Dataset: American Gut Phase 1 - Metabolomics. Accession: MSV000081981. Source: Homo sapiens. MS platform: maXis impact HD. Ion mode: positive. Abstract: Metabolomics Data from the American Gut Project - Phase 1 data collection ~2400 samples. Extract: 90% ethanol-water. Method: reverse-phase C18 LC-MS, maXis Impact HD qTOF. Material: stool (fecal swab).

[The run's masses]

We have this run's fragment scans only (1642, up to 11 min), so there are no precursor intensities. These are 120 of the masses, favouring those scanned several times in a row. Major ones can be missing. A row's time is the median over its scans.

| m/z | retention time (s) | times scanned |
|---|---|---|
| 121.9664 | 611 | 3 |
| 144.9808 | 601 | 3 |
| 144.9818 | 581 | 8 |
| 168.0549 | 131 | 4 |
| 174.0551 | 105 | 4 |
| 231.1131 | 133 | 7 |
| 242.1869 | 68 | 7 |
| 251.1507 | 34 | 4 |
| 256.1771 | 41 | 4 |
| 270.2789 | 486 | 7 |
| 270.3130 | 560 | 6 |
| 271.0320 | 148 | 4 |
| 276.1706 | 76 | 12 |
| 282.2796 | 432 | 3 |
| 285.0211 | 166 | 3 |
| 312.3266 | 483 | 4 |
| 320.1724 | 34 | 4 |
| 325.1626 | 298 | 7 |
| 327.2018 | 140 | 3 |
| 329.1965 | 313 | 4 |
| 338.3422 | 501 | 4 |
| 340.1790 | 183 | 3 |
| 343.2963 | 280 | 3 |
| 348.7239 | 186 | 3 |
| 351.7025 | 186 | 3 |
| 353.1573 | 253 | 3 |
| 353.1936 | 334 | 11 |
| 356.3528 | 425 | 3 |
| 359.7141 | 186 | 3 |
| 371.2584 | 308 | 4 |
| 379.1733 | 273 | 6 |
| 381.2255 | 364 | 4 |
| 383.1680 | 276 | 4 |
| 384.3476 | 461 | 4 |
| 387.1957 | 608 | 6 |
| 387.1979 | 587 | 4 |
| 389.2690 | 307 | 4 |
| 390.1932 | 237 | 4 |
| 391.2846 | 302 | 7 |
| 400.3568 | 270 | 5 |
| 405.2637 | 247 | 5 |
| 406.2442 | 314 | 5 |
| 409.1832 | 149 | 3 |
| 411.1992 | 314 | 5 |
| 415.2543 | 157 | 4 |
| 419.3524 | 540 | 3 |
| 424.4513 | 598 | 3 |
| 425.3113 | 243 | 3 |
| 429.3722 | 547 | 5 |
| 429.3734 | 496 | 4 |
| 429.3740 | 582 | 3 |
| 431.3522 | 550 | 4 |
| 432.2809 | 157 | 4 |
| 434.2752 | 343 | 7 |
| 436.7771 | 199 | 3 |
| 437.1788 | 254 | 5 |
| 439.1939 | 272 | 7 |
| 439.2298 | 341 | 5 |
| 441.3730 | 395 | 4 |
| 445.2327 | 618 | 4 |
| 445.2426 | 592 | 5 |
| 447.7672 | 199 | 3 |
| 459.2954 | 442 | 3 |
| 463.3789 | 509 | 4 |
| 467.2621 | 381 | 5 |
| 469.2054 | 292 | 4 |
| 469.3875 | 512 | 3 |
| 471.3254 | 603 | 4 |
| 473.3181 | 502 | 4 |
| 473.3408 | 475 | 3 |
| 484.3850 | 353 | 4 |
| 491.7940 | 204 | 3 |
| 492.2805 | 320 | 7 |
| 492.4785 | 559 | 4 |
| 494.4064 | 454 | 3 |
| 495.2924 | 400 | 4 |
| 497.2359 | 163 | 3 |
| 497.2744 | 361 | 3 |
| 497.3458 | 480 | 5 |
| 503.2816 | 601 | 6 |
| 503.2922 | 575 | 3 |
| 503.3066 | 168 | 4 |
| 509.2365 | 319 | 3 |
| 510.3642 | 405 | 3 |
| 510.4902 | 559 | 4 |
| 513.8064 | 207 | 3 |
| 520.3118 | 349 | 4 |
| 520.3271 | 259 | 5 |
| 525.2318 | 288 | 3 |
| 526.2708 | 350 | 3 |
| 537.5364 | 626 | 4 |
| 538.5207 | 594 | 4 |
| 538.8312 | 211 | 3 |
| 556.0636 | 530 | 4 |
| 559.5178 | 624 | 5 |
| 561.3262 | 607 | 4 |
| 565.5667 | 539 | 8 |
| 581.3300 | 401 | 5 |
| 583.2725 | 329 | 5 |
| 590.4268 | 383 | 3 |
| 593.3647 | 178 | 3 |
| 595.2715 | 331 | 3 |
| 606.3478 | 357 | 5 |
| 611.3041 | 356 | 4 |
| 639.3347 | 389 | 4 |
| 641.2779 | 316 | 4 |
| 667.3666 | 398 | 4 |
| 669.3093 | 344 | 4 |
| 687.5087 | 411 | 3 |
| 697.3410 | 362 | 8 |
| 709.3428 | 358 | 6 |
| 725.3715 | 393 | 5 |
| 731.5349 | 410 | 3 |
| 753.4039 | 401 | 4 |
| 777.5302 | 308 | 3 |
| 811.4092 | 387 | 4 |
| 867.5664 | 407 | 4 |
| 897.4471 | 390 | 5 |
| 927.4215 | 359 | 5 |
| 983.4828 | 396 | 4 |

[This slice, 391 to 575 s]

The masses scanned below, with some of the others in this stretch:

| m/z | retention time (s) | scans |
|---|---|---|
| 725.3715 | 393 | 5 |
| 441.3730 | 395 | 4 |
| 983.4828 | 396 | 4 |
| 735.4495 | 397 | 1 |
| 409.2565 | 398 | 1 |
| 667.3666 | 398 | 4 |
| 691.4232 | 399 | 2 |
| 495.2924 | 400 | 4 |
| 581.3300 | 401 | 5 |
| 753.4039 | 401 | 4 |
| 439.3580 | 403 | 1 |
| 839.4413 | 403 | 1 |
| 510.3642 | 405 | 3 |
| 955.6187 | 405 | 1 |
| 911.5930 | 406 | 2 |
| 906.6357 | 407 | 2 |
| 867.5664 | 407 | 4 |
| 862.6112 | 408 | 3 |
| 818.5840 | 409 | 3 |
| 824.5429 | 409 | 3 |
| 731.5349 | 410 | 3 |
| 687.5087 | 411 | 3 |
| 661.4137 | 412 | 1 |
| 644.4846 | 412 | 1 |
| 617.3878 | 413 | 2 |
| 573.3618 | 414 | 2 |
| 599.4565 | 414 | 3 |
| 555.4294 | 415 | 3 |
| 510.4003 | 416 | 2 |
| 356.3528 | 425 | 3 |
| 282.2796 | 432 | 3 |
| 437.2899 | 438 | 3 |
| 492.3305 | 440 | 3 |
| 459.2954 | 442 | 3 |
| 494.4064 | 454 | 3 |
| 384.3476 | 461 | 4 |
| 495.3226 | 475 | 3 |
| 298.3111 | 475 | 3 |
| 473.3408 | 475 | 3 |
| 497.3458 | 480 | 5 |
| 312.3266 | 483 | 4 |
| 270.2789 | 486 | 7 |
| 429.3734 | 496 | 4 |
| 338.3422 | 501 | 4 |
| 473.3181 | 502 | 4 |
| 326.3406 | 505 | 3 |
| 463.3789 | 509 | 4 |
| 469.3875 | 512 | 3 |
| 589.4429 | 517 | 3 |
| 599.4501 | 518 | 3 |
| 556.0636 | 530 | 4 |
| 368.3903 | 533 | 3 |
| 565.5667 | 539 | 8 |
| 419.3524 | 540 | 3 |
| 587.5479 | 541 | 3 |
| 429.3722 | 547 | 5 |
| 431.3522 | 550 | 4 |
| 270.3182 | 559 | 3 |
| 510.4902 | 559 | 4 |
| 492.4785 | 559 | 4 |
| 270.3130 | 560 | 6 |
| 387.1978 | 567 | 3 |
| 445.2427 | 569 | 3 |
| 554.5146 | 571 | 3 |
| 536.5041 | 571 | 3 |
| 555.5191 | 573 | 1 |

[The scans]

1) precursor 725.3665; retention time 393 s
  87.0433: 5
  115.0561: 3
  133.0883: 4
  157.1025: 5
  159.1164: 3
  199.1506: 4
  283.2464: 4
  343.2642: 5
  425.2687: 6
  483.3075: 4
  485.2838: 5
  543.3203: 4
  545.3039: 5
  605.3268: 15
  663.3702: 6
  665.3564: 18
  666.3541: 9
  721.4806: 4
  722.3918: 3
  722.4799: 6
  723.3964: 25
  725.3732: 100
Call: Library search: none. No confident formula. Losses from the precursor: C6H12O6 to 545.3039. Low-mass fragments fit 159.1164 C12H15+.

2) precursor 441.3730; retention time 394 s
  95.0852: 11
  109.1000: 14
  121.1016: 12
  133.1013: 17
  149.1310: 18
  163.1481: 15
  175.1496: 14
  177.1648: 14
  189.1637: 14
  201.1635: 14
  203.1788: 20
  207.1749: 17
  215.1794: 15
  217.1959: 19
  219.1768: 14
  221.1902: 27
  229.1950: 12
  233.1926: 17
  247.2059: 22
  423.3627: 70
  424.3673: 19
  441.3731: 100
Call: Tentatively Soyaspongenol C, CC1(C)C=CC2(C)CCC3(C)C(=CCC4C5(C)CCC(O)C(C)(CO)C5CCC43C)C2C1 or a related isomer (C30H48O2, [M+H]+). Class: Prenol lipids.
Candidates for C30H48O2 [M+H]+, with the chance of each: Soyaspongenol C, CC1(C)C=CC2(C)CCC3(C)C(=CCC4C5(C)CCC(O)C(C)(CO)C5CCC43C)C2C1 27% | CC1(C)CCC23CCC4(C)C(CCC5C6(C)CC(=O)CC(C)(C)C6CCC54C)C2C1OC3 11% | allobetulone, CC1(C)CCC23CCC4(C)C(CCC5C6(C)CCC(=O)C(C)(C)C6CCC54C)C2C1OC3 8% | other 54%
Assigned peaks: 95.0852 = C7H11+ | 121.1016 = C9H13+ | 133.1013 = C10H13+ | 163.1481 = C12H19+ | 189.1637 = C14H21+ | 201.1635 = C15H21+ | 203.1788 = C15H23+ | 207.1749 = C14H23O+ | 215.1794 = C16H23+ | 217.1959 = C16H25+ | 221.1902 = C15H25O+ | 229.1950 = C17H25+ | 247.2059 = C17H27O+ | 423.3627 = C30H47O+ | 441.3731 = C30H49O2+ (precursor)

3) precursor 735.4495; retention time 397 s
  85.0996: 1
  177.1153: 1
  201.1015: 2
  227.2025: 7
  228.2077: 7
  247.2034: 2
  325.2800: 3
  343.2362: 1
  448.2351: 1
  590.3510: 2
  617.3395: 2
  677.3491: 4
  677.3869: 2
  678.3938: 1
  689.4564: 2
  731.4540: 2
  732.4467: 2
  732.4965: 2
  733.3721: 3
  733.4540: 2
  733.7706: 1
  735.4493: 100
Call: Tentative composition C35H68NaO14+. Another ion of the same compound would help confirm this.

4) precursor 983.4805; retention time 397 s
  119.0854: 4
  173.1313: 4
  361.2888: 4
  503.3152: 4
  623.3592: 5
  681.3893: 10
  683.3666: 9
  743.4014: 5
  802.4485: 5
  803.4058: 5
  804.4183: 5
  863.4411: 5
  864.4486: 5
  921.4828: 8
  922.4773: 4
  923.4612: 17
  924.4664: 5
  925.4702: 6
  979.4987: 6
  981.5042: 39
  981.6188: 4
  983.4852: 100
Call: Tentative composition C47H76NaO20+.

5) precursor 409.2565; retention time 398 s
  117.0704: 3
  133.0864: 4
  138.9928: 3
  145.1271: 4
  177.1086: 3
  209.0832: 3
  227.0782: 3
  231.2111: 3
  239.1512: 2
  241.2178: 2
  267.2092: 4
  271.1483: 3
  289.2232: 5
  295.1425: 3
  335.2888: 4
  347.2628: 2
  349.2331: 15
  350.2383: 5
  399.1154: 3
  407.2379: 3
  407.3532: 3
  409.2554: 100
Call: Tentative composition C21H38NaO6+.

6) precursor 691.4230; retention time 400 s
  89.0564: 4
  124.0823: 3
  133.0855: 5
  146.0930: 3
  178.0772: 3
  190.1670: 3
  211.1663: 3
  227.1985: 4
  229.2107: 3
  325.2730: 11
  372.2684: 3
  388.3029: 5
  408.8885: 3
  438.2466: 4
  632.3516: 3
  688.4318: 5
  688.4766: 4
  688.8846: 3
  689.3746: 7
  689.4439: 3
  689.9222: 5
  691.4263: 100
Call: Tentative composition C33H64NaO13+. Another ion of the same compound would help confirm this.

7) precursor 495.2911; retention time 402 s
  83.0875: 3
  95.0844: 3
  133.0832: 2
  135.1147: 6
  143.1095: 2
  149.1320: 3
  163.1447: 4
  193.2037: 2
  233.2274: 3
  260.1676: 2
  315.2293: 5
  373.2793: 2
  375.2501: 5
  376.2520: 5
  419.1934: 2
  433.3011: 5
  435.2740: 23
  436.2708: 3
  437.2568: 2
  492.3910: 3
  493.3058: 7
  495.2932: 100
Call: Tentative composition C25H44NaO8+. A better scan would help confirm this.
Assigned peaks: 149.1320 = C11H17+ | 315.2293 = C19H32NaO2+ | 375.2501 = C21H36NaO4+ | 435.2740 = C25H39O6+ | 495.2932 = C25H44NaO8+ (precursor)

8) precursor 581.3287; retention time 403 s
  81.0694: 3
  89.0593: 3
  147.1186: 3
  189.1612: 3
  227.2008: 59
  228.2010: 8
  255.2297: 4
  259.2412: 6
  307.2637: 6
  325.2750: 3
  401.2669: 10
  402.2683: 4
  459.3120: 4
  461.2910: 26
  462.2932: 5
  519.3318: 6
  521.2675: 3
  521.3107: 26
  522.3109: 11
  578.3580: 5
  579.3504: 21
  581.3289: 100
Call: Tentative composition C29H50NaO10+. A better scan would help confirm this.
Assigned peaks: 81.0694 = C6H9+ | 89.0593 = C4H9O2+ | 227.2008 = C14H27O2+ | 259.2412 = C19H31+ | 307.2637 = C20H35O2+ | 401.2669 = C23H38NaO4+ | 459.3120 = C28H43O5+ | 461.2910 = C27H41O6+ | 521.3107 = C29H45O8+ | 581.3289 = C29H50NaO10+ (precursor)

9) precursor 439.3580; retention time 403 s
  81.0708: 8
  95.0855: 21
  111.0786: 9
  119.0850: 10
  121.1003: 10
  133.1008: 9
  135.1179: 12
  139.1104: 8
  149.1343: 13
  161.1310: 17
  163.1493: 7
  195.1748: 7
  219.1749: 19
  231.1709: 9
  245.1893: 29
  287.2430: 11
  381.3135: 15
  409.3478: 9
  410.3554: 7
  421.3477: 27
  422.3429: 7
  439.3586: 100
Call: Ion formula C30H47O2+; adduct and structure open.

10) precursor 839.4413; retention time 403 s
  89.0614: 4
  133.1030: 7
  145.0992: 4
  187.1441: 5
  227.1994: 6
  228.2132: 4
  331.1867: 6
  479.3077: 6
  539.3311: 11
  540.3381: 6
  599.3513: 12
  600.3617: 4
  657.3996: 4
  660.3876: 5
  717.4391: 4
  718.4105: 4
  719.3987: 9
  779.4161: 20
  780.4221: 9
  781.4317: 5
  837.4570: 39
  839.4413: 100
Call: Tentative composition C41H68NaO16+. A better scan would help confirm this.

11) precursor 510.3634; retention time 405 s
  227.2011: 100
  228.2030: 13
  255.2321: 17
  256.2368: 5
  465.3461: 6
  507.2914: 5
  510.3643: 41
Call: Tentative composition C25H52NO9+.
Candidates for C25H48O9 [M+NH4]+, with the chance of each: CCCCCCCCCCCC(=O)OCCOCCOCCOCCOCCOCC(=O)OC 42% | CCCCCCCCCCCC(=O)OCCOCCOCCOCCOCCOCCC(=O)O 12% | other 46%
Assigned peaks: 227.2011 = C14H27O2+ | 255.2321 = C16H31O2+ | 510.3643 = C25H52NO9+ (precursor)

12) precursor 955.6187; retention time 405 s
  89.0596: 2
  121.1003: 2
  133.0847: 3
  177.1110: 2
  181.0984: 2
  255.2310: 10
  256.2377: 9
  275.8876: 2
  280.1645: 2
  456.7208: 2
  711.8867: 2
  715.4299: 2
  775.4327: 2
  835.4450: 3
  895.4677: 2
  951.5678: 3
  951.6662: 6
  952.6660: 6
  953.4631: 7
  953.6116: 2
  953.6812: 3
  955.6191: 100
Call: Ion formula C46H92NaO18+; adduct and structure open. Another ion of the same compound would help confirm this.

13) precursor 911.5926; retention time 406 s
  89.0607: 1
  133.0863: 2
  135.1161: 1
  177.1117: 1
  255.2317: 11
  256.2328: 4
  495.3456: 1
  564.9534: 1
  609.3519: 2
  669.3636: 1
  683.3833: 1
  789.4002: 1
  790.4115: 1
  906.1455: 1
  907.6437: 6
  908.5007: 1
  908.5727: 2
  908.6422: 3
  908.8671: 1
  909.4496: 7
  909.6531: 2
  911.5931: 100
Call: Tentatively CCCCCCCCCCCCCC(=O)OCCOCCOCCOCCOCCOCCOCCOCCOCCOCCOCCOCCOCCOCCOCCO or a related isomer (C44H88O17, [M+Na]+).

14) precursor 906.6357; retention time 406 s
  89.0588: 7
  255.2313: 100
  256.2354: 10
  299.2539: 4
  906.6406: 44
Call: Comes out with scan 13, and the two masses fit one molecule, C44H88O17, as [M+Na]+ there and [M+NH4]+ here. So this ion is probably C44H92NO17+.
Assigned peaks: 89.0588 = C4H9O2+ | 255.2313 = C16H31O2+

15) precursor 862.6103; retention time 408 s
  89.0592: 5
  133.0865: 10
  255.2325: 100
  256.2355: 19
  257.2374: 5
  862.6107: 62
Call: [M+NH4]+ of C42H84O16; probably CCCCCCCCCCCCCC(=O)OCCOCCOCCOCCOCCOCCOCCOCCOCCOCCOCCOCCOCCOCCO or a near isomer. Class: Fatty Acyls.
Assigned peaks: 89.0592 = C4H9O2+ | 133.0865 = C6H13O3+ | 255.2325 = C16H31O2+ | 862.6107 = C42H88NO16+ (precursor)

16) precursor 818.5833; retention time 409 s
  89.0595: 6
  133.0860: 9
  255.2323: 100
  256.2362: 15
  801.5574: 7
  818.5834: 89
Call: [M+NH4]+ of C40H80O15; probably CCCCCCCCCCCCCC(=O)OCCOCCOCCOCCOCCOCCOCCOCCOCCOCCOCCOCCOCCO or a near isomer. Class: Fatty Acyls.
Assigned peaks: 89.0595 = C4H9O2+ | 133.0860 = C6H13O3+ | 255.2323 = C16H31O2+ | 801.5574 = C40H81O15+ | 818.5834 = C40H84NO15+ (precursor)

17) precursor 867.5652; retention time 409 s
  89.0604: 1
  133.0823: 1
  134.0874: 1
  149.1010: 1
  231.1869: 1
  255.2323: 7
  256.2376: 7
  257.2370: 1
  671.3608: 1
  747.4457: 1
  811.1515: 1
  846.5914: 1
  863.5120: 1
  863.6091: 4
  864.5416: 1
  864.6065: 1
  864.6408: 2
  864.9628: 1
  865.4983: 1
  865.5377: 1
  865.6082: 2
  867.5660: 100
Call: Comes out with scan 15, and together they fit one molecule, C42H84O16, as [M+NH4]+ there and [M+Na]+ here. That would make the ion C42H84NaO16+.

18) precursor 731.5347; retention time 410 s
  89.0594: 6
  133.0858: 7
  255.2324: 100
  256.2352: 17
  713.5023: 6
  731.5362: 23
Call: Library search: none. Tentative formulas, best first: C46H71N2O5+, score 0.13. Low-mass fragments fit 133.0858 C6H13O3+, 89.0594 C4H9O2+.

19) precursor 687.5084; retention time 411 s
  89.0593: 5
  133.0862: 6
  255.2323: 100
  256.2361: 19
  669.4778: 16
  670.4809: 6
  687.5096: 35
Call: Tentative composition C35H73O12+. What was isolated is the M+2 isotope of that ion.

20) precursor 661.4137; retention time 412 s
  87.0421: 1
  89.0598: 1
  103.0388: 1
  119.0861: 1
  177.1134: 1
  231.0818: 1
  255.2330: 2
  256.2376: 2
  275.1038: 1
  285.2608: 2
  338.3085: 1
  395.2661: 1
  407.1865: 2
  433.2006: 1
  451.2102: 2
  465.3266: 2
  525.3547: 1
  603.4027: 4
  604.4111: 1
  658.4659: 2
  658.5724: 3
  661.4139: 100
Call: Ion formula C32H62NaO12+; adduct and structure open. A better scan would help confirm this.

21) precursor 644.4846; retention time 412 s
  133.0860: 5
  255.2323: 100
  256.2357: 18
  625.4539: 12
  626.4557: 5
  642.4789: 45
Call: Tentative composition C34H71KNO7+. Another ion of the same compound would help confirm this.
Assigned peaks: 255.2323 = C16H31O2+

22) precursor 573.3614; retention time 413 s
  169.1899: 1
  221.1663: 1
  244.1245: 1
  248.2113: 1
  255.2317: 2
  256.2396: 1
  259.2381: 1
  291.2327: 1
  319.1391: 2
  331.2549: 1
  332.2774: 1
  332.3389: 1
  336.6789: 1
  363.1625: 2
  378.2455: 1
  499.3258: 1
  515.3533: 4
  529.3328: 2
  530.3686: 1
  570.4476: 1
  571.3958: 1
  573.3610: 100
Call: Ion formula C28H54NaO10+; adduct and structure open. A better scan would help confirm this.

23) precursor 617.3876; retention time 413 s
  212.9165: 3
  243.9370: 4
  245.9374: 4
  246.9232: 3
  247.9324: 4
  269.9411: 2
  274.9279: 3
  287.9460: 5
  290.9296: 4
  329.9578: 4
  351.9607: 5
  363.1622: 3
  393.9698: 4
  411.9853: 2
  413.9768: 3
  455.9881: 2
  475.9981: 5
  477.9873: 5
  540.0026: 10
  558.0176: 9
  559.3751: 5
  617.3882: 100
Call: Tentative composition C30H58NaO11+. A better scan would help confirm this.

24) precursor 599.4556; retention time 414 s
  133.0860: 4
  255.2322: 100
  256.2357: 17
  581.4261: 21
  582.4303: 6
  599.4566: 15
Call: Tentative composition C31H65O10+. What was isolated is the M+2 isotope of that ion.

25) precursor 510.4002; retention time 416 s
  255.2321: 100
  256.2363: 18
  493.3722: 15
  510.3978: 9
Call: Tentatively CCCCCCCCCCCCCC(=O)OCCOCCOCCOCCOCCOCCO or a related isomer (C26H52O8, [M+NH4]+). Class: Fatty Acyls.
Assigned peaks: 255.2321 = C16H31O2+ | 493.3722 = C26H53O8+ | 510.3978 = C26H56NO8+ (precursor)

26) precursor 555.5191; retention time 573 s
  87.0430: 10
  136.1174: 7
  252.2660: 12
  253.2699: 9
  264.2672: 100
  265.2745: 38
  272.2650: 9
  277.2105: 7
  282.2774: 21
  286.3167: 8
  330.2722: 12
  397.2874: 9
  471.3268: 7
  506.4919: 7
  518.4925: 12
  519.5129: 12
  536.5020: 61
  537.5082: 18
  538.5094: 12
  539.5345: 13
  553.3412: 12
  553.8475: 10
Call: Tentative composition C34H68NO4+. What was isolated is the M+1 isotope of that ion.

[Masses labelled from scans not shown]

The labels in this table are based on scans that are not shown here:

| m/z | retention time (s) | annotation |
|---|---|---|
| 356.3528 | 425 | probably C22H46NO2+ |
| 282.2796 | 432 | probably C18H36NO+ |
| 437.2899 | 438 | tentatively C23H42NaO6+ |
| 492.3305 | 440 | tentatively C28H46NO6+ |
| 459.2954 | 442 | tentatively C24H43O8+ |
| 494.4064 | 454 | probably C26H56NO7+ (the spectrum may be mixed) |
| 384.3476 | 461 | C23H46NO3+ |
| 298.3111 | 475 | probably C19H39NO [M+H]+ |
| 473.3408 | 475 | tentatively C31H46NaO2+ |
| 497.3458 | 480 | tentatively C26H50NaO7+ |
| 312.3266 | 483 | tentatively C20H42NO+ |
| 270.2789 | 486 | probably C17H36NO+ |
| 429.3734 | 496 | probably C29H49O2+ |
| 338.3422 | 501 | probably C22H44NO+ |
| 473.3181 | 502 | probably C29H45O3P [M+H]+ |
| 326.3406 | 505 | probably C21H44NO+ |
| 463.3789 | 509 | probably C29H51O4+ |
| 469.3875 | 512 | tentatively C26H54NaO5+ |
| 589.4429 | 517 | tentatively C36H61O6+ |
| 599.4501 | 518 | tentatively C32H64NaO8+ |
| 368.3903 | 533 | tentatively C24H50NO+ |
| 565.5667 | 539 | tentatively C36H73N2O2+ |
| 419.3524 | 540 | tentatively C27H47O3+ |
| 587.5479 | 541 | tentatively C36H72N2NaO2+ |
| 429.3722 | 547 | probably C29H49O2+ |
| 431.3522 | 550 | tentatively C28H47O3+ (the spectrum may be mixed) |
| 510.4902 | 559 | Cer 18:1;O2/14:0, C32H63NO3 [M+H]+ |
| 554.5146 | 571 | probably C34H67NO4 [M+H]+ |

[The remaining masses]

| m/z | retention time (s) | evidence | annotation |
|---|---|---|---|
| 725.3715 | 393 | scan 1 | unknown |
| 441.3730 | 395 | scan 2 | tentatively Soyaspongenol C or an isomer, C30H48O2 [M+H]+ |
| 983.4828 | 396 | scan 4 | tentatively C47H76NaO20+ |
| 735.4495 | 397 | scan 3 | tentatively C35H68NaO14+ |
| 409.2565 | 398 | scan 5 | tentatively C21H38NaO6+ |
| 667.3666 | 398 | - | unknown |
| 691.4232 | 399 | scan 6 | tentatively C33H64NaO13+ |
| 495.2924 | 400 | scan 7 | tentatively C25H44NaO8+ |
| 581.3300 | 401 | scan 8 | tentatively C29H50NaO10+ |
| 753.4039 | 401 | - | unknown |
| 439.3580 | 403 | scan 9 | probably C30H47O2+ |
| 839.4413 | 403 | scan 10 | tentatively C41H68NaO16+ |
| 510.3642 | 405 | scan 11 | tentatively C25H52NO9+ |
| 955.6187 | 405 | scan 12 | probably C46H92NaO18+ |
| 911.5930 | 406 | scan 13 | tentatively CCCCCCCCCCCCCC(=O)OCCOCCOCCOCCOCCOCCOCCOCCOCCOCCOCCOCCOCCOCCOCCO or an isomer, C44H88O17 [M+Na]+, usually a lab contaminant |
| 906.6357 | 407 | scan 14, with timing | probably [M+NH4]+ of the molecule that gives 911.5930 (C44H88O17), usually a lab contaminant |
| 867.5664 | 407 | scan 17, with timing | probably [M+Na]+ of the molecule that gives 862.6112 (C42H84O16), usually a lab contaminant |
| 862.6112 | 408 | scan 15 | likely CCCCCCCCCCCCCC(=O)OCCOCCOCCOCCOCCOCCOCCOCCOCCOCCOCCOCCOCCOCCO or an isomer, C42H84O16 [M+NH4]+, usually a lab contaminant |
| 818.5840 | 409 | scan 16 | likely CCCCCCCCCCCCCC(=O)OCCOCCOCCOCCOCCOCCOCCOCCOCCOCCOCCOCCOCCO or an isomer, C40H80O15 [M+NH4]+, usually a lab contaminant |
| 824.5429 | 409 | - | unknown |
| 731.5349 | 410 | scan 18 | unknown |
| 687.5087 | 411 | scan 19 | perhaps an isotope peak of C35H73O12+ |
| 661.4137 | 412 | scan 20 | probably C32H62NaO12+ |
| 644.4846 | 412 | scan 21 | tentatively C34H71KNO7+ |
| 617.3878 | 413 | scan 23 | tentatively C30H58NaO11+ |
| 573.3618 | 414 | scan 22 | probably C28H54NaO10+ |
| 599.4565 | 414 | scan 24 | perhaps an isotope peak of C31H65O10+ |
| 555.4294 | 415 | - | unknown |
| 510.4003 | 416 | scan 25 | tentatively CCCCCCCCCCCCCC(=O)OCCOCCOCCOCCOCCOCCO or an isomer, C26H52O8 [M+NH4]+, usually a lab contaminant |
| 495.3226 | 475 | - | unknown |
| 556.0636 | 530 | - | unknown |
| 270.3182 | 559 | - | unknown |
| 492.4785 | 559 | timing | probably [M+H-H2O]+ of the molecule that gives 510.4902 (Cer 18:1;O2/14:0) |
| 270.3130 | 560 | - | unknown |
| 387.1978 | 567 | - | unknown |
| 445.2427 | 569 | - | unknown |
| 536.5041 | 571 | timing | probably [M+H-H2O]+ of the molecule that gives 554.5146 (C34H67NO4) |
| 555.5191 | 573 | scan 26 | perhaps an isotope peak of C34H68NO4+ |

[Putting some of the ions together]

- At 406 s, 2 masses probably come from one molecule, tentatively CCCCCCCCCCCCCC(=O)OCCOCCOCCOCCOCCOCCOCCOCCOCCOCCOCCOCCOCCOCCOCCO or an isomer (C44H88O17), usually a lab contaminant: 911.5930 [M+Na]+ and 906.6357 [M+NH4]+.
- At 408 s, 2 masses probably come from one molecule, likely CCCCCCCCCCCCCC(=O)OCCOCCOCCOCCOCCOCCOCCOCCOCCOCCOCCOCCOCCOCCO or an isomer (C42H84O16), usually a lab contaminant: 862.6112 [M+NH4]+ and 867.5664 [M+Na]+.
- At 559 s, 2 masses probably come from one molecule, Cer 18:1;O2/14:0 (C32H63NO3): 510.4902 [M+H]+ and 492.4785 [M+H-H2O]+.
- At 571 s, 2 masses probably come from one molecule, C34H67NO4: 554.5146 [M+H]+ and 536.5041 [M+H-H2O]+.